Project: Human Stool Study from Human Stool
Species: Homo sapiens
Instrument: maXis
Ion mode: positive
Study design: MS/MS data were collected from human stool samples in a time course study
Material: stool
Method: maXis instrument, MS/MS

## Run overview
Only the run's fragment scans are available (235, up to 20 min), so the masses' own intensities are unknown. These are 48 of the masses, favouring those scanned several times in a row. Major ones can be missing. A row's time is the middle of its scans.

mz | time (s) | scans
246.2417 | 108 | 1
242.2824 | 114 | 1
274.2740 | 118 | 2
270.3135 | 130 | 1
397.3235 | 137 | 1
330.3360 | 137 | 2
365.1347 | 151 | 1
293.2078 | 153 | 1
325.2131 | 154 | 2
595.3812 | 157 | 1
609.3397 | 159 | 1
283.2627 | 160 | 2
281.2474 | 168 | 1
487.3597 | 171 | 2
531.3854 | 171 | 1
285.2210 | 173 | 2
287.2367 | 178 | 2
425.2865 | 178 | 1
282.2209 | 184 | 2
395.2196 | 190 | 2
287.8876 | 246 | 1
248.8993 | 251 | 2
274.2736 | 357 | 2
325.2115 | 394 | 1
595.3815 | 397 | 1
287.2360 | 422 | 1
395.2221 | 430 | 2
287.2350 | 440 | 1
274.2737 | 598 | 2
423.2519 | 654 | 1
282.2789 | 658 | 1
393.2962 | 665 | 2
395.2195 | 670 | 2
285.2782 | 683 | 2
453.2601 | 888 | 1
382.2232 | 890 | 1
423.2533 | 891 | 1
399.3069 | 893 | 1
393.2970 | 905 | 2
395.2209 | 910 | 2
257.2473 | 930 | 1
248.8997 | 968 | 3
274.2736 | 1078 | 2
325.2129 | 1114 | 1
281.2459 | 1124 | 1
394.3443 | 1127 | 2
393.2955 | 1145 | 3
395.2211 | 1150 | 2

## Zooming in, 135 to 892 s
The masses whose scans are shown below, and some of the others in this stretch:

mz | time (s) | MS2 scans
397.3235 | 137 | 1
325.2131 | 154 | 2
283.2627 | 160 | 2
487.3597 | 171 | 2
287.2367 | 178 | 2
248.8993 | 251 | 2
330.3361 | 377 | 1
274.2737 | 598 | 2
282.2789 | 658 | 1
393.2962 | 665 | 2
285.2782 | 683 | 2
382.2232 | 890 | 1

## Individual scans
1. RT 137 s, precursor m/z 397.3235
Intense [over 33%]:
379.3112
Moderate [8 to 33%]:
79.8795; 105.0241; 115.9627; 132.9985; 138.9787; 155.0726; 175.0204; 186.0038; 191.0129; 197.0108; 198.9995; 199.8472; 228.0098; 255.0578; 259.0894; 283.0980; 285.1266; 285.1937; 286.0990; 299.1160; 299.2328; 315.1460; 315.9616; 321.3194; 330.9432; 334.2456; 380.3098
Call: Precursor loses H2O to 379.3112. Tentative formulas, best first: C26H41N2O+ 0.17.

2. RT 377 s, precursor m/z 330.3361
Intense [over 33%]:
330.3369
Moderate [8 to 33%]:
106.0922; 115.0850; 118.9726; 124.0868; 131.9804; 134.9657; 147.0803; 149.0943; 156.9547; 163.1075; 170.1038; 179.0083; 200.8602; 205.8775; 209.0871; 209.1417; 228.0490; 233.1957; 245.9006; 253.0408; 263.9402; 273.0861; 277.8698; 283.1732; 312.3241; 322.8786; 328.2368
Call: Precursor loses H2O to 312.3241. Tentative composition C20H44NO2+. Much of the strong signal is not assigned to this ion.

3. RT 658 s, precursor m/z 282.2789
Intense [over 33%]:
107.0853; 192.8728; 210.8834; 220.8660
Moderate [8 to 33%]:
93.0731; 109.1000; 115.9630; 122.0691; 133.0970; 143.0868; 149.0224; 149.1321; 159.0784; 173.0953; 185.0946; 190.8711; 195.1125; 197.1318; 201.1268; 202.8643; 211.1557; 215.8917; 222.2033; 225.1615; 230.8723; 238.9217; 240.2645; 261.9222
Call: Tentative composition C18H36NO+. Much of the strong signal is not assigned to this ion.

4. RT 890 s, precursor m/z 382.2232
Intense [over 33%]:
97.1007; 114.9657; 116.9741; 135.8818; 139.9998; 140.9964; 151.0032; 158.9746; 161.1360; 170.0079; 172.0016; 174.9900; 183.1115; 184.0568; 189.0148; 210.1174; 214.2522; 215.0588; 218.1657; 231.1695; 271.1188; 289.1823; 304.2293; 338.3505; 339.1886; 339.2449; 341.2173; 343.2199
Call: Tentative composition C20H32NO6+.

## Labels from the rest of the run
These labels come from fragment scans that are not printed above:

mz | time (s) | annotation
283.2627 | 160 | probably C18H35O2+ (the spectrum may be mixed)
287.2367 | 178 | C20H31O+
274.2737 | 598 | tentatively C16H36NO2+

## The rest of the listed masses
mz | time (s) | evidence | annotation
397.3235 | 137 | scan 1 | unknown
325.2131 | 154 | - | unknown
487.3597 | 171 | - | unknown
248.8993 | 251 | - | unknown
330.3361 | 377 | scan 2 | tentatively C20H44NO2+ (the spectrum may be mixed)
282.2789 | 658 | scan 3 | tentatively C18H36NO+ (the spectrum may be mixed)
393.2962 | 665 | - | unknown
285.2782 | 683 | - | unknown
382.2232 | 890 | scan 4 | tentatively C20H32NO6+